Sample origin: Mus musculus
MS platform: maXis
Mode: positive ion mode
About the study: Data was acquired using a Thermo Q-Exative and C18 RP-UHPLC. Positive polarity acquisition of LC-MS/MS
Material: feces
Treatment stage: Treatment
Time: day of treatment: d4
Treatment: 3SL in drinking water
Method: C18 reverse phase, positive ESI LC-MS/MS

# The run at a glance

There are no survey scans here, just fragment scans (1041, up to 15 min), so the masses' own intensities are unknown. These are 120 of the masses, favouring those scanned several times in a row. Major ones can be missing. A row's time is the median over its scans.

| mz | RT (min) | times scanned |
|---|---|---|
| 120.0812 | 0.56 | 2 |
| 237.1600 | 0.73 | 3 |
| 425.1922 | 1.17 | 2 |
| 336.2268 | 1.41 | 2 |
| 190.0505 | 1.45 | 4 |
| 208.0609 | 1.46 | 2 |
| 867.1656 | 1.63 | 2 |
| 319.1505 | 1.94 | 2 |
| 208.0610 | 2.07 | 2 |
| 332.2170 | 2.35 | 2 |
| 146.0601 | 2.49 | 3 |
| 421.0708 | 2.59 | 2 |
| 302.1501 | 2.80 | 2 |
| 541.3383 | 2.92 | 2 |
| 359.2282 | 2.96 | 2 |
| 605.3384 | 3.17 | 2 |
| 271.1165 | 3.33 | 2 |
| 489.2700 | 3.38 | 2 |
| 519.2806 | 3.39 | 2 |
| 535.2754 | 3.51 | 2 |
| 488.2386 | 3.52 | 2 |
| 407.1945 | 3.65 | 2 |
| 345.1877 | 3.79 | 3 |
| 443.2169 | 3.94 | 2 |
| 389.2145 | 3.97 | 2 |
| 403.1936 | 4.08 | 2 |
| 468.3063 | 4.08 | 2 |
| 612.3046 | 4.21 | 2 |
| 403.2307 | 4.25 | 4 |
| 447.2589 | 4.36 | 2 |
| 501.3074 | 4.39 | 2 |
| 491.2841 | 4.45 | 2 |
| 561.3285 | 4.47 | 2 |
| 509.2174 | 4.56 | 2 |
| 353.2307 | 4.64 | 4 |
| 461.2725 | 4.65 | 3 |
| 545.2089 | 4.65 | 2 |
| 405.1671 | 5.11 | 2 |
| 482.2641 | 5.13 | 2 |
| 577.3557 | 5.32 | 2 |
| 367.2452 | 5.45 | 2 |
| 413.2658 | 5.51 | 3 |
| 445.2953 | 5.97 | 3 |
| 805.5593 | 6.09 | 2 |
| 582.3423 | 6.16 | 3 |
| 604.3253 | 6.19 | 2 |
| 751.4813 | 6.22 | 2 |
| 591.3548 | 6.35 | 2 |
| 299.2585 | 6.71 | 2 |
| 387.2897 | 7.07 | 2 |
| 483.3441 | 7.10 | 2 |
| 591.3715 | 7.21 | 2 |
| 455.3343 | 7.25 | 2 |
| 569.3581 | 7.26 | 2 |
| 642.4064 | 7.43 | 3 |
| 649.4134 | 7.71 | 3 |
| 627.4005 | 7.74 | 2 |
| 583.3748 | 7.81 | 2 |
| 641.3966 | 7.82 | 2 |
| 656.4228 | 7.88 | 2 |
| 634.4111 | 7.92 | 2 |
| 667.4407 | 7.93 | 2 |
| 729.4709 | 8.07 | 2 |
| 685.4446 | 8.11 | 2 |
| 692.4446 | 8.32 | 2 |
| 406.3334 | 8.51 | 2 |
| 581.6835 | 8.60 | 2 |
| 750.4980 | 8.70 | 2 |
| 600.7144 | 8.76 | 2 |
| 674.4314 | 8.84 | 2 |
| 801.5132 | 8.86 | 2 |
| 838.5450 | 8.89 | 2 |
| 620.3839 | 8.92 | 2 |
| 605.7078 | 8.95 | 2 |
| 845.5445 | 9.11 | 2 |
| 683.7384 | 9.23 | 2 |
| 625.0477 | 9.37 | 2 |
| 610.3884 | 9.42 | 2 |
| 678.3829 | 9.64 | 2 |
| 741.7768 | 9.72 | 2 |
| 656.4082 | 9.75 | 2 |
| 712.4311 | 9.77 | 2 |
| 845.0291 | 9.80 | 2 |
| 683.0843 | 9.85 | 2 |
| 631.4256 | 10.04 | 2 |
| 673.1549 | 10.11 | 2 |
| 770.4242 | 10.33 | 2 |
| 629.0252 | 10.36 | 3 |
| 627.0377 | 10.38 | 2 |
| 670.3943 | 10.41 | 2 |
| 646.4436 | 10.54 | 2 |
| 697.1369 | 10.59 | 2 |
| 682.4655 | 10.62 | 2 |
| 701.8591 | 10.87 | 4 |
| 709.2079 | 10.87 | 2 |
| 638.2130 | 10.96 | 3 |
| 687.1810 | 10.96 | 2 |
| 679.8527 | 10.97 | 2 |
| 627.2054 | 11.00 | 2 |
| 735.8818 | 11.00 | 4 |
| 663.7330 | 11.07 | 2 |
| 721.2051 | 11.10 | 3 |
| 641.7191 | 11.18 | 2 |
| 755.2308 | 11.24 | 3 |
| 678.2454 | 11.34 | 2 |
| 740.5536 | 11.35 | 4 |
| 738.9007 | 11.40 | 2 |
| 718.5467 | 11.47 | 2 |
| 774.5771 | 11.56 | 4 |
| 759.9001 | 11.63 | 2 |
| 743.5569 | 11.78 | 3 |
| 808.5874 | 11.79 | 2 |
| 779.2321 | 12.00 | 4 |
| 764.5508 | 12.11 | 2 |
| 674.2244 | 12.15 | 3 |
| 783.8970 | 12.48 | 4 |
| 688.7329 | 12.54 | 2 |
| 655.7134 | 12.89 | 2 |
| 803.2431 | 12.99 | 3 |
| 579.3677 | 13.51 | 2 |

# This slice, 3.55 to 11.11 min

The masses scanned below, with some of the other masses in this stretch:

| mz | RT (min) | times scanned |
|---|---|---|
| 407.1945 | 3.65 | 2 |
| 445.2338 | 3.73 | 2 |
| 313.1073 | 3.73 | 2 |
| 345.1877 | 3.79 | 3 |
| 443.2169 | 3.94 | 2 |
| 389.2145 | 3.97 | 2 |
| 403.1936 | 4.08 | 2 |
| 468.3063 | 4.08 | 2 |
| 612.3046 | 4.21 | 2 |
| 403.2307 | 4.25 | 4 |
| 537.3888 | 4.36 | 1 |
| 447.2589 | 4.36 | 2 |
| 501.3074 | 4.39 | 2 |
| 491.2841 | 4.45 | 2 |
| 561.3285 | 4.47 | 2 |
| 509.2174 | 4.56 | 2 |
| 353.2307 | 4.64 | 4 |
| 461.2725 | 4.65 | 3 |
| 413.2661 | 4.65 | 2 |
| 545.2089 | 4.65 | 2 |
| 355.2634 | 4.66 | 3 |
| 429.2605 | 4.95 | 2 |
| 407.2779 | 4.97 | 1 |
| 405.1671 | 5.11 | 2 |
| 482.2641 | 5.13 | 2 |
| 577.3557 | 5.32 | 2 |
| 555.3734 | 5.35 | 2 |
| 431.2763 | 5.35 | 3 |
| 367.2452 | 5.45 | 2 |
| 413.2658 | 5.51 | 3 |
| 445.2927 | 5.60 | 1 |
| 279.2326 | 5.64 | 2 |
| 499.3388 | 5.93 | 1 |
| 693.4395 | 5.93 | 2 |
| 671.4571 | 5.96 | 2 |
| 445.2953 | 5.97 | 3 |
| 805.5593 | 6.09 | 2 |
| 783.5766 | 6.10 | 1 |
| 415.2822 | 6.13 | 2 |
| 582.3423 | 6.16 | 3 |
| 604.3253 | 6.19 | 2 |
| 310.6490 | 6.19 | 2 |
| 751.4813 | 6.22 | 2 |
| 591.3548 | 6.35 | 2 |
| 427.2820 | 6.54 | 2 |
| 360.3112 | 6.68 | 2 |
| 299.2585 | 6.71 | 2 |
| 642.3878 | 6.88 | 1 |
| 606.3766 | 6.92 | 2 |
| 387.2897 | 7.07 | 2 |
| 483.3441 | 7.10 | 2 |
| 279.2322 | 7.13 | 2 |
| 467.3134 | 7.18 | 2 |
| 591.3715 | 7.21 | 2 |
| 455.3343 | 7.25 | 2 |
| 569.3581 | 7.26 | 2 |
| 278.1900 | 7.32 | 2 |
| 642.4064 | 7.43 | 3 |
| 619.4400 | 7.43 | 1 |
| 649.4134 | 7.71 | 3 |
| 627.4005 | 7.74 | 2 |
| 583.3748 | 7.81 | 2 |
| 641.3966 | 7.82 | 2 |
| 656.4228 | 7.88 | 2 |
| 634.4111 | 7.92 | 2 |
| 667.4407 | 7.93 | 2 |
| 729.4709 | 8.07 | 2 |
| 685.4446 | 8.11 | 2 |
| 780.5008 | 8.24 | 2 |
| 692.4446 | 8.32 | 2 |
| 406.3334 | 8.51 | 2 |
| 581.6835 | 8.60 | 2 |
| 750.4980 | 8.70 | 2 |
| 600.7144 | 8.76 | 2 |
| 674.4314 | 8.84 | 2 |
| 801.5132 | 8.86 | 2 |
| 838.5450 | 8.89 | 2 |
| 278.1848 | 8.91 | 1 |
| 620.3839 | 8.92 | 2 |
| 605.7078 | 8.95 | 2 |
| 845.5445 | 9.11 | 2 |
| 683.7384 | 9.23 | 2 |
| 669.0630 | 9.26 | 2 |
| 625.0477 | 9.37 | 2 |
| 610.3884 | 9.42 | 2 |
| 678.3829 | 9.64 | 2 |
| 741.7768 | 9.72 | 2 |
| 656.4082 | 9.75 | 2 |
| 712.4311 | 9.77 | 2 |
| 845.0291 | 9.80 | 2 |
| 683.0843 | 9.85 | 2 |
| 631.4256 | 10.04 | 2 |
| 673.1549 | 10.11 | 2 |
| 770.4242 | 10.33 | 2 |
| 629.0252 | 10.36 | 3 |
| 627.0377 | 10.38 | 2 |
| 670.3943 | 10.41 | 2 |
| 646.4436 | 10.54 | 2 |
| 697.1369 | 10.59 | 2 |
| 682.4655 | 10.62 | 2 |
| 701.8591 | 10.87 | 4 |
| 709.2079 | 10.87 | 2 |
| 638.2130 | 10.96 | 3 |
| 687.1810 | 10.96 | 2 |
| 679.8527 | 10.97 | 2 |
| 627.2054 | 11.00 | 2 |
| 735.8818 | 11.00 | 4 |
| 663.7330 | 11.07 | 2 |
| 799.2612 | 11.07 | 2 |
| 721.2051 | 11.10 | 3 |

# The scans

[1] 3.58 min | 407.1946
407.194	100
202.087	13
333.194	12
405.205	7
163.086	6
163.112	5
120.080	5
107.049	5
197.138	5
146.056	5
Ion C22H28N2NaO4+, likely [M+Na]+ of C22H28N2O4; structure open. This ion alone may not settle the call.
Peaks:
- 107.049 C7H7O+
- 120.080 C8H10N+
- 163.086 C9H11N2O+
- 163.112 C11H15O+
- 202.087 C12H12NO2+
- 333.194 C20H26N2NaO+ (loss of C2H2O3)
- 407.194 precursor

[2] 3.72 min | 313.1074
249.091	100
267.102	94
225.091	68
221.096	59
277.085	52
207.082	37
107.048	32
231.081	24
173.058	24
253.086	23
Ion C18H17O5+, likely [M+H]+ of C18H16O5; structure open.
Peaks:
- 107.048 C7H7O+
- 207.082 C15H11O+
- 221.096 C16H13O+ (loss of C2H4O4)
- 225.091 C15H13O2+ (loss of C3H4O3)
- 231.081 C17H11O+
- 249.091 C17H13O2+ (loss of CH2O2 + H2O)
- 253.086 C16H13O3+ (loss of C2H4O2)
- 267.102 C17H15O3+ (loss of CH2O2)
- 277.085 C18H13O3+ (loss of 2 H2O)

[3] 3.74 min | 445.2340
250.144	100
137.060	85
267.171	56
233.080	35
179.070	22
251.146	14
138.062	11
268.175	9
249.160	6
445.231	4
Tentatively JBIR-94, COc1cc(CCC(=O)NCCCCNC(=O)CCc2ccc(O)c(OC)c2)ccc1O (C24H32N2O6, [M+H]+). Likely class: Phenols.
Chance of each structure for C24H32N2O6 [M+H]+:
- 59% JBIR-94, COc1cc(CCC(=O)NCCCCNC(=O)CCc2ccc(O)c(OC)c2)ccc1O
- 3% COc1ccc(CCC(=O)NCCCCNC(=O)CCc2ccc(OC)c(O)c2)cc1O (in silico)
- 38% other
Peaks:
- 137.060 C8H9O2+
- 179.070 C10H11O3+
- 233.080 C13H13O4+
- 249.160 C14H21N2O2+
- 250.144 C14H20NO3+
- 267.171 C14H23N2O3+
- 445.231 precursor

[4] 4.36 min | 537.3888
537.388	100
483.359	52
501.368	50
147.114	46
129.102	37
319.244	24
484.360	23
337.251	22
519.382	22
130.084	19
Tentatively Lys-CA, CC(CCC(=O)NC(CCCCN)C(=O)O)C1CCC2C3C(O)CC4CC(O)CCC4(C)C3CC(O)C12C (C30H52N2O6, [M+H]+). Likely class: Steroids and steroid derivatives.
Chance of each structure for C30H52N2O6 [M+H]+:
- 53% Lys-CA, CC(CCC(=O)NC(CCCCN)C(=O)O)C1CCC2C3C(O)CC4CC(O)CCC4(C)C3CC(O)C12C
- 47% other
Peaks:
- 129.102 C6H13N2O+
- 337.251 C19H33N2O3+
- 483.359 C30H47N2O3+ (loss of 3 H2O)
- 501.368 C30H49N2O4+ (loss of 2 H2O)
- 519.382 C30H51N2O5+ (loss of H2O)
- 537.388 precursor

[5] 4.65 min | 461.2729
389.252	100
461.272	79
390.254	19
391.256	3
Ion C21H42NaO9+, likely [M+Na]+ of C21H42O9; structure open.
Chance of each structure for C21H42O9 [M+Na]+:
- 24% CC(O)COC(C)COC(C)COC(C)COC(C)COC(C)COCCC(=O)O
- 11% CC(O)COC(C)COC(C)COC(C)COC(C)COC(C)COC(C)C(=O)O (in silico)
- 65% other

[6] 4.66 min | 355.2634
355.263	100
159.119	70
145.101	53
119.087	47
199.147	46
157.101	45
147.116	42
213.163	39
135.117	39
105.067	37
Ion C24H35O2+, likely [M+H-2H2O]+ of C24H38O4; structure open. Likely class: Steroids and steroid derivatives.
Peaks:
- 119.087 C9H11+
- 135.117 C10H15+
- 145.101 C11H13+
- 147.116 C11H15+
- 157.101 C12H13+
- 199.147 C15H19+
- 213.163 C16H21+
- 355.263 precursor

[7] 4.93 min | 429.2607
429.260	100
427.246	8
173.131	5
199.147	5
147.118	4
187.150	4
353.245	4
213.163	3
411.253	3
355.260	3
Best ion formula, uncertain: C24H38NaO5+.
Peaks:
- 147.118 C11H15+
- 355.260 C22H36NaO2+ (loss of C2H2O3)
- 411.253 C24H36NaO4+ (loss of H2O)
- 429.260 precursor

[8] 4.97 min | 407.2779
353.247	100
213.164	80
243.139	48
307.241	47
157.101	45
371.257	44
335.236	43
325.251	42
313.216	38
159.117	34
C24H38O5, [M+H]+: 3-alpha-7-beta-12-keto or an isomer (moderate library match). CC(CCC(=O)O)C1CCC2C3C(O)CC4CC(O)CCC4(C)C3CC(=O)C12C. (Lipids and lipid-like molecules / Steroids and steroid derivatives).
Peaks:
- 157.101 C12H13+
- 159.117 C12H15+
- 213.164 C16H21+
- 307.241 C23H31+
- 325.251 C23H33O+
- 335.236 C24H31O+
- 353.247 C24H33O2+ (loss of 3 H2O)
- 371.257 C24H35O3+ (loss of 2 H2O)

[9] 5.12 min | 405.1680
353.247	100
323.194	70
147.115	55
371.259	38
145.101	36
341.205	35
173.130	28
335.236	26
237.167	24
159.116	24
No formula scored well. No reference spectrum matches.

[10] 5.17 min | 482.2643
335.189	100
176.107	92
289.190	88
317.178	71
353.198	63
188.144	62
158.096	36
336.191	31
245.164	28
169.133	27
Low-mass fragments fit 158.096 C11H12N+. Candidate ion formulas, none certain: C27H36N3O5+, score 0.23. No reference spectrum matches.

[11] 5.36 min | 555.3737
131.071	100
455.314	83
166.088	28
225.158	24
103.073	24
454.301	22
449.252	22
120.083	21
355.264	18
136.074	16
No formula scored well. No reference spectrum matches.

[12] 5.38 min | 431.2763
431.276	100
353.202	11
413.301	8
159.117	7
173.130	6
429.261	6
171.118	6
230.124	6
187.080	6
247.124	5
Best ion formula, uncertain: C24H40NaO5+.

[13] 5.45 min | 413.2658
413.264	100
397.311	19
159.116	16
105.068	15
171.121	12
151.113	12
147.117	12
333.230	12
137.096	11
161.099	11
The ion is C24H38NaO4+. This scan alone may not settle the call.

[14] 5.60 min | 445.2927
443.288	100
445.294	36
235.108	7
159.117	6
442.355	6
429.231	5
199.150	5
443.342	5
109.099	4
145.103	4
The ion is C25H42NaO5+. Much of the strong signal is not assigned to this ion.

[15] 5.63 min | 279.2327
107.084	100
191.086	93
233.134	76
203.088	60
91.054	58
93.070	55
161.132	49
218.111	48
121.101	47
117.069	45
Best ion formula, uncertain: C18H31O2+. Much of the strong signal is not assigned to this ion.

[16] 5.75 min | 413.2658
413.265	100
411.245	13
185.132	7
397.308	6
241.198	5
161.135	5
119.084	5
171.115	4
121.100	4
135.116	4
Ion C24H38NaO4+, likely [M+Na]+ of C24H38O4; structure open. This scan alone may not settle the call.
Chance of each structure for C24H38O4 [M+Na]+:
- 34% Apocholic acid, CC(CCC(=O)O)C1CCC2=C3CCC4CC(O)CCC4(C)C3CC(O)C21C
- 66% other
Peaks:
- 121.100 C9H13+
- 135.116 C10H15+
- 185.132 C14H17+
- 413.265 precursor

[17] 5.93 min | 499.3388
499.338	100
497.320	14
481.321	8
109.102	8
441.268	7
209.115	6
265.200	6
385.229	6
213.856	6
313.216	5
Best ion formula, uncertain: C29H48NaO5+. This scan alone may not settle the call.

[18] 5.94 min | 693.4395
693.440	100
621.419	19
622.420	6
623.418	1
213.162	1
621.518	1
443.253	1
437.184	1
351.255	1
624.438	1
Best ion formula, uncertain: C33H66NaO13+.
Chance of each structure for C33H66O13 [M+Na]+:
- 49% CC(O)COC(C)COC(C)COC(C)COC(C)COC(C)COC(C)COC(C)COC(C)COC(C)COCCC(=O)O
- 51% other

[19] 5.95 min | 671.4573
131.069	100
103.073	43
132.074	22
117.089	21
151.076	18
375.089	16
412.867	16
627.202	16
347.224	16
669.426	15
Best ion formula, uncertain: C33H67O13+. This scan alone may not settle the call. Much of the strong signal is not assigned to this ion.

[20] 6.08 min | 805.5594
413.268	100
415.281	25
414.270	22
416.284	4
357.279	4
[M+Na]+ of C48H78O8; a weak lead is CC(CCC(=O)O)C1CCC2C3C(O)CC4CC(OC(=O)CCC(C)C5CCC6C7C(O)CC8CC(O)CCC8(C)C7CC(O)C56C)CCC4(C)C3CCC12C or something close to it. This ion alone may not settle the call.

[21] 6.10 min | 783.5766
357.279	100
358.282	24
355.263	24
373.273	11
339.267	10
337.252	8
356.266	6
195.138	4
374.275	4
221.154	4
Appears at about the same time as scan 20, and the two masses fit one molecule, C48H78O8, as [M+Na]+ there and [M+H]+ here. [M+H]+ of C48H78O8; a weak lead is CC(CCC(=O)O)C1CCC2C3C(O)CC4CC(OC(=O)CCC(C)C5CCC6C7C(O)CC8CC(O)CCC8(C)C7CC(O)C56C)CCC4(C)C3CCC12C or something close to it.
Chance of each structure for C48H78O8 [M+H]+:
- 38% CC(CCC(=O)O)C1CCC2C3C(O)CC4CC(OC(=O)CCC(C)C5CCC6C7C(O)CC8CC(O)CCC8(C)C7CC(O)C56C)CCC4(C)C3CCC12C
- 10% CC(CCC(=O)OC1CCC2(C)C(C1)CC(O)C1C2CC(O)C2(C)C(C(C)CCC(=O)O)CCC12)C1CCC2C3CCC4CC(O)CCC4(C)C3CC(O)C12C
- 7% CC(CCC(=O)OC1CCC2(C)C(C1)CC(O)C1C2CC(O)C2(C)C(C(C)CCC(=O)O)CCC12)C1CCC2C3C(O)CC4CC(O)CCC4(C)C3CCC12C
- 45% other
Peaks:
- 337.252 C24H33O+
- 339.267 C24H35O+
- 355.263 C24H35O2+
- 357.279 C24H37O2+
- 373.273 C24H37O3+

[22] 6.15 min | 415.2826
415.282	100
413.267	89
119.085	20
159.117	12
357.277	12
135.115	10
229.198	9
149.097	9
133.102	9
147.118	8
Best ion formula, uncertain: C24H40NaO4+.

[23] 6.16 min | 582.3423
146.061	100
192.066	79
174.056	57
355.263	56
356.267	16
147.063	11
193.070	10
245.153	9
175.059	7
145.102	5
Ion C34H48NO7+, likely [M+H]+ of C34H47NO7; structure open. Likely class: Steroids and steroid derivatives. This scan alone may not settle the call.
Chance of each structure for C34H47NO7 [M+H]+:
- 15% CC(CCC(=O)O)C1CCC2C3C(O)CC4CC(OC(=O)CC5C(=O)Nc6ccccc65)CCC4(C)C3CC(O)C12C (in silico)
- 85% other
Peaks:
- 145.102 C11H13+
- 146.061 C9H8NO+
- 174.056 C10H8NO2+
- 192.066 C10H10NO3+
- 245.153 C16H21O2+
- 355.263 C24H35O2+

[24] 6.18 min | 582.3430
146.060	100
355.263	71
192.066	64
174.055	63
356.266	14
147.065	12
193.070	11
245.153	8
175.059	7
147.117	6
Ion C34H48NO7+, likely [M+H]+ of C34H47NO7; structure open. Likely class: Steroids and steroid derivatives. This scan alone may not settle the call.
Chance of each structure for C34H47NO7 [M+H]+:
- 15% CC(CCC(=O)O)C1CCC2C3C(O)CC4CC(OC(=O)CC5C(=O)Nc6ccccc65)CCC4(C)C3CC(O)C12C (in silico)
- 85% other
Peaks:
- 146.060 C9H8NO+
- 147.117 C11H15+
- 174.055 C10H8NO2+
- 192.066 C10H10NO3+
- 245.153 C16H21O2+
- 355.263 C24H35O2+

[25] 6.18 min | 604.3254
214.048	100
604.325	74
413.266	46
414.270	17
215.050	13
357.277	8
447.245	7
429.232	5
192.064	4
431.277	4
Comes out with scan 23, and the two masses fit one molecule, C34H47NO7, as [M+H]+ there and [M+Na]+ here. The ion is then C34H47NNaO7+.
Chance of each structure for C34H47NO7 [M+Na]+:
- 23% CC(CCC(=O)O)C1CCC2C3C(O)CC4CC(OC(=O)CC5C(=O)Nc6ccccc65)CCC4(C)C3CC(O)C12C (in silico)
- 77% other

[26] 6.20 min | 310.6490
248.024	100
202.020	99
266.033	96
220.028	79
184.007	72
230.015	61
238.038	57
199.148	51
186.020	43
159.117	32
No formula scored well. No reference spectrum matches.

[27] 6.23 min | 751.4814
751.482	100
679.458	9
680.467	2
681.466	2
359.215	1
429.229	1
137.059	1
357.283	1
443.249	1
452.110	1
Best ion formula, uncertain: C36H72NaO14+. This ion alone may not settle the call.
Peaks:
- 137.059 C8H9O2+
- 443.249 C19H39O11+
- 751.482 precursor

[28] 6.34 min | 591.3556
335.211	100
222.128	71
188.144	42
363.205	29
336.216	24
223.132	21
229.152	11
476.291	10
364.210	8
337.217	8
Best ion formula, uncertain: C34H47N4O5+.
Peaks:
- 188.144 C13H18N+
- 222.128 C16H16N+
- 335.211 C22H27N2O+
- 476.291 C29H38N3O3+

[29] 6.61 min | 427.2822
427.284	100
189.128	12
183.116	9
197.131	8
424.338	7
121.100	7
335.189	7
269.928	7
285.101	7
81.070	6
The ion is C25H40NaO4+. This ion alone may not settle the call.

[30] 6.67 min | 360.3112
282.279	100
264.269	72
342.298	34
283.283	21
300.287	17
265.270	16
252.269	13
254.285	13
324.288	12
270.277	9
Tentatively the lipid Cer 20:0;O3 (C20H41NO4, [M+H]+).
Peaks:
- 252.269 C17H34N+
- 254.285 C17H36N+
- 264.269 C18H34N+
- 282.279 C18H36NO+ (loss of C2H6O3)
- 324.288 C20H38NO2+ (loss of 2 H2O)
- 342.298 C20H40NO3+ (loss of H2O)

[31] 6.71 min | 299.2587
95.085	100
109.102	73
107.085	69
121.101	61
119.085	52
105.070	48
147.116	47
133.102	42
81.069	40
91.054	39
Tentatively the lipid FA 18:1;O (C18H34O3, [M+H]+).
Peaks:
- 81.069 C6H9+
- 91.054 C7H7+
- 95.085 C7H11+
- 105.070 C8H9+
- 107.085 C8H11+
- 109.102 C8H13+
- 119.085 C9H11+
- 121.101 C9H13+
- 133.102 C10H13+
- 147.116 C11H15+

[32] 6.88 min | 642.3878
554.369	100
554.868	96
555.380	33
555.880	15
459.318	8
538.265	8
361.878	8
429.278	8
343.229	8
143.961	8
No formula scored well. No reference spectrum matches.

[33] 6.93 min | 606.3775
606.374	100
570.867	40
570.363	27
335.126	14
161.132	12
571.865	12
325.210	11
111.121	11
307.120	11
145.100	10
Low-mass fragments fit 161.132 C12H17+. No formula scored well. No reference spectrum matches.

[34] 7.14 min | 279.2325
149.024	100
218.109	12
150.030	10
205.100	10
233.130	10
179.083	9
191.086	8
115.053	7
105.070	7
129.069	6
Best ion formula, uncertain: C18H31O2+. This scan alone may not settle the call. Much of the strong signal is not assigned to this ion.

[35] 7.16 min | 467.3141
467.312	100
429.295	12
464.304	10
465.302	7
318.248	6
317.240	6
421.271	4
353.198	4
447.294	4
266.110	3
Mass differences fit C2H6O to 421.271. No formula scored well. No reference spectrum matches.

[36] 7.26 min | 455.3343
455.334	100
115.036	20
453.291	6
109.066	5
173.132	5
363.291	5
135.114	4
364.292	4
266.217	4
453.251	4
Best ion formula, uncertain: C24H48NaO6+.

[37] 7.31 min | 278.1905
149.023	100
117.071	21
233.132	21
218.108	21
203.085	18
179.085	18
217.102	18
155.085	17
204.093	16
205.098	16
The ion is C20H24N+. Much of the strong signal is not assigned to this ion.

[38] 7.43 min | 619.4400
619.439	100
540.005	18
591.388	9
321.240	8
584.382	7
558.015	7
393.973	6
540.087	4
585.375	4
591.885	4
No formula scored well. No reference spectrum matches.

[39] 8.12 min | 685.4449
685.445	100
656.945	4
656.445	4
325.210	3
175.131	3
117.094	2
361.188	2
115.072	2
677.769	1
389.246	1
No formula scored well. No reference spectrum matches.

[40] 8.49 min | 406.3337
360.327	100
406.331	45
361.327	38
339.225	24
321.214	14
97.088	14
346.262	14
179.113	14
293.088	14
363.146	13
The ion is C25H44NO3+. This scan alone may not settle the call.

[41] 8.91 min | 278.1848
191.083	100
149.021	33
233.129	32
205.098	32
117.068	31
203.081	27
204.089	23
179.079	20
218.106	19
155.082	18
No formula scored well. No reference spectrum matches.

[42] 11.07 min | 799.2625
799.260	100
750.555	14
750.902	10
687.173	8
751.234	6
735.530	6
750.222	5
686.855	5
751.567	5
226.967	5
Best ion formula, uncertain: C34H48NaO20+.

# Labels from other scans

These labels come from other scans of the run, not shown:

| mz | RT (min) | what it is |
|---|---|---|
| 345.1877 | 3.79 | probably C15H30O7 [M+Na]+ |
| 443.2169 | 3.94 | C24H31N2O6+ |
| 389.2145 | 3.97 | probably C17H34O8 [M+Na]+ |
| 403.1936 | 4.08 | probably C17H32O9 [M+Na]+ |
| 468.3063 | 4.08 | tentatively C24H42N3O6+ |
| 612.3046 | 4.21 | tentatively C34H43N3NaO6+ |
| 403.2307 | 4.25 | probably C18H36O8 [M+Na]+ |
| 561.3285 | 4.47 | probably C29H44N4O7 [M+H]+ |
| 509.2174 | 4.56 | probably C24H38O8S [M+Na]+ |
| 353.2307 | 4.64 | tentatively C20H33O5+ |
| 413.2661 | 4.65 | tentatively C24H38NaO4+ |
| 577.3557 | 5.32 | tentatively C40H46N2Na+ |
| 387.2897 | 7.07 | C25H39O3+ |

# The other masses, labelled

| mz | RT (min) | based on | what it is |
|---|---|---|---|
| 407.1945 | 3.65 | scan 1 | probably C22H28N2O4 [M+Na]+ |
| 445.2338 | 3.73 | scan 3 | tentatively JBIR-94, C24H32N2O6 [M+H]+ |
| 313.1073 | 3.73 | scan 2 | probably C18H16O5 [M+H]+ |
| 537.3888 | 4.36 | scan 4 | tentatively Lys-CA, C30H52N2O6 [M+H]+ |
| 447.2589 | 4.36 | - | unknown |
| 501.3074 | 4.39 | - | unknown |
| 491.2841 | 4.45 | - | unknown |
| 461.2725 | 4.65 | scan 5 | probably C21H42O9 [M+Na]+ |
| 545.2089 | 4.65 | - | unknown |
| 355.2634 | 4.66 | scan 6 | probably C24H38O4 [M+H-2H2O]+ |
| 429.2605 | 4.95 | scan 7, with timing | probably [M+Na]+ of the molecule that gives 407.2779 (tentatively 3-alpha-7-beta-12-keto or an isomer) |
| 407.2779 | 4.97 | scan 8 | tentatively 3-alpha-7-beta-12-keto or an isomer, C24H38O5 [M+H]+ |
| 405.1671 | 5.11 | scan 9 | unknown |
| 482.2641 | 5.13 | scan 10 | unknown |
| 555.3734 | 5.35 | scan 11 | unknown |
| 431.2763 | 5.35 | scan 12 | tentatively C24H40NaO5+ |
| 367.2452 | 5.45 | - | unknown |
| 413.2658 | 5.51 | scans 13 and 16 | probably C24H38O4 [M+Na]+ |
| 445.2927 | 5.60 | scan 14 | probably C25H42NaO5+ (the spectrum may be mixed) |
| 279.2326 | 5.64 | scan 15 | tentatively C18H31O2+ (the spectrum may be mixed) |
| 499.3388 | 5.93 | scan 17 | tentatively C29H48NaO5+ |
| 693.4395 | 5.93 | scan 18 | tentatively C33H66NaO13+ |
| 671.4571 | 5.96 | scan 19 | tentatively C33H67O13+ (the spectrum may be mixed) |
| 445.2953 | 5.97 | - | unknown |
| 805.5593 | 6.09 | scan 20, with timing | probably [M+Na]+ of the molecule that gives 783.5766 (C48H78O8) |
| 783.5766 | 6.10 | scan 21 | tentatively CC(CCC(=O)O)C1CCC2C3C(O)CC4CC(OC(=O)CCC(C)C5CCC6C7C(O)CC8CC(O)CCC8(C)C7CC(O)C56C)CCC4(C)C3CCC12C or an isomer, C48H78O8 [M+H]+ |
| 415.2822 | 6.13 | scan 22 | tentatively C24H40NaO4+ |
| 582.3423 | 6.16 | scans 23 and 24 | probably C34H47NO7 [M+H]+ |
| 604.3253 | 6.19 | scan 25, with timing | probably [M+Na]+ of the molecule that gives 582.3423 (C34H47NO7) |
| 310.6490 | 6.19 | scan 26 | unknown |
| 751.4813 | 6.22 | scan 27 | tentatively C36H72NaO14+ |
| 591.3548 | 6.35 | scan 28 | tentatively C34H47N4O5+ |
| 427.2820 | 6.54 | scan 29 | probably C25H40NaO4+ |
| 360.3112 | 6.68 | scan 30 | tentatively Cer 20:0;O3, C20H41NO4 [M+H]+ |
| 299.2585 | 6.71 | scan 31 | tentatively FA 18:1;O, C18H34O3 [M+H]+ |
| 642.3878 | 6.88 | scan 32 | unknown |
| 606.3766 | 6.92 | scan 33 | unknown |
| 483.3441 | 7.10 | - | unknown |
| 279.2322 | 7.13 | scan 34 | tentatively C18H31O2+ (the spectrum may be mixed) |
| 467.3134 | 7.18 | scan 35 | unknown |
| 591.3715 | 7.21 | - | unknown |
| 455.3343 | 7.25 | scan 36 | tentatively C24H48NaO6+ |
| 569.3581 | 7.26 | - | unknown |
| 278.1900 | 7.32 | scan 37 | probably C20H24N+ (the spectrum may be mixed) |
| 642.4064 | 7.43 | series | probably a PEG-type polymer or detergent, in a series with steps of C2H4O |
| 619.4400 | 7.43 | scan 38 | unknown |
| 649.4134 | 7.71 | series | probably a PEG-type polymer or detergent, in a series with steps of C2H4O |
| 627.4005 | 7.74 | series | probably a PEG-type polymer or detergent, in a series with steps of C2H4O |
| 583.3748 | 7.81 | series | probably a PEG-type polymer or detergent, in a series with steps of C2H4O |
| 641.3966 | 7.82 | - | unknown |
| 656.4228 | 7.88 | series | probably a PEG-type polymer or detergent, in a series with steps of C2H4O |
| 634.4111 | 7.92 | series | probably a PEG-type polymer or detergent, in a series with steps of C2H4O |
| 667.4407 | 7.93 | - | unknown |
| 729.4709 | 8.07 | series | probably a PEG-type polymer or detergent, in a series with steps of C2H4O |
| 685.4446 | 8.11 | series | probably a PEG-type polymer or detergent, in a series with steps of C2H4O |
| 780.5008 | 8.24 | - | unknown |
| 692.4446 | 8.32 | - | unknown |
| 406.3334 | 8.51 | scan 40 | probably C25H44NO3+ |
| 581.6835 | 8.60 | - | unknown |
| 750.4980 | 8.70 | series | probably a PEG-type polymer or detergent, in a series with steps of C2H4O |
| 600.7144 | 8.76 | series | probably a PEG-type polymer or detergent, in a series with steps of C2H4O |
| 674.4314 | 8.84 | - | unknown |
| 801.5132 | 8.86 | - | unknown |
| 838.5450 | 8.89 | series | probably a PEG-type polymer or detergent, in a series with steps of C2H4O |
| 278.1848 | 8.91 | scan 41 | unknown |
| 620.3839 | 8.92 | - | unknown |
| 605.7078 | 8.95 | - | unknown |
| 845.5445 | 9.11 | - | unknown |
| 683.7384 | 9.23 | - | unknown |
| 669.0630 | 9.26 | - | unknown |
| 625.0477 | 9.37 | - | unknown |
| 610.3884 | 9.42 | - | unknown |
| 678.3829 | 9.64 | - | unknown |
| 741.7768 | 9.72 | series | probably a PEG-type polymer or detergent, in a series with steps of C2H4O |
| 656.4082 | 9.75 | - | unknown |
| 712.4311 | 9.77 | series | probably a PEG-type polymer or detergent, in a series with steps of C2H4O |
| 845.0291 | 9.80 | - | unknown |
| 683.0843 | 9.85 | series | probably a PEG-type polymer or detergent, in a series with steps of C2H4O |
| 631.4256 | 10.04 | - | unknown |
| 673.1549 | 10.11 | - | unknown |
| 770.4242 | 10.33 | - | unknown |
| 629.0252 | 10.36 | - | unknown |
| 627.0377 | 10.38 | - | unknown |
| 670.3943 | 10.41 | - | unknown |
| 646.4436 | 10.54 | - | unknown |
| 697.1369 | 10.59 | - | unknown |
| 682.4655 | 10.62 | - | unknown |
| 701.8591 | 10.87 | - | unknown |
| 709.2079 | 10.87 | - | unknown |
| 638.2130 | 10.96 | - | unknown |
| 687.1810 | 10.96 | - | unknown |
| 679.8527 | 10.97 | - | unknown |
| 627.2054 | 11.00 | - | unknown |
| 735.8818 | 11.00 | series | probably a PEG-type polymer or detergent, in a series with steps of C2H4O |
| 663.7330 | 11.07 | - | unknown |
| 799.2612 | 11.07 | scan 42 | tentatively C34H48NaO20+, in a PEG-type series, so probably a contaminant |
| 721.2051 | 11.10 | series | probably a PEG-type polymer or detergent, in a series with steps of C2H4O |

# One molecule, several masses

- At 4.97 min, 2 masses probably come from one molecule, tentatively 3-alpha-7-beta-12-keto or an isomer (C24H38O5): 407.2779 [M+H]+ and 429.2605 [M+Na]+.
- At 6.10 min, 2 masses probably come from one molecule, tentatively CC(CCC(=O)O)C1CCC2C3C(O)CC4CC(OC(=O)CCC(C)C5CCC6C7C(O)CC8CC(O)CCC8(C)C7CC(O)C56C)CCC4(C)C3CCC12C or an isomer (C48H78O8): 783.5766 [M+H]+ and 805.5593 [M+Na]+.
- At 6.16 min, 2 masses probably come from one molecule, C34H47NO7: 582.3423 [M+H]+ and 604.3253 [M+Na]+.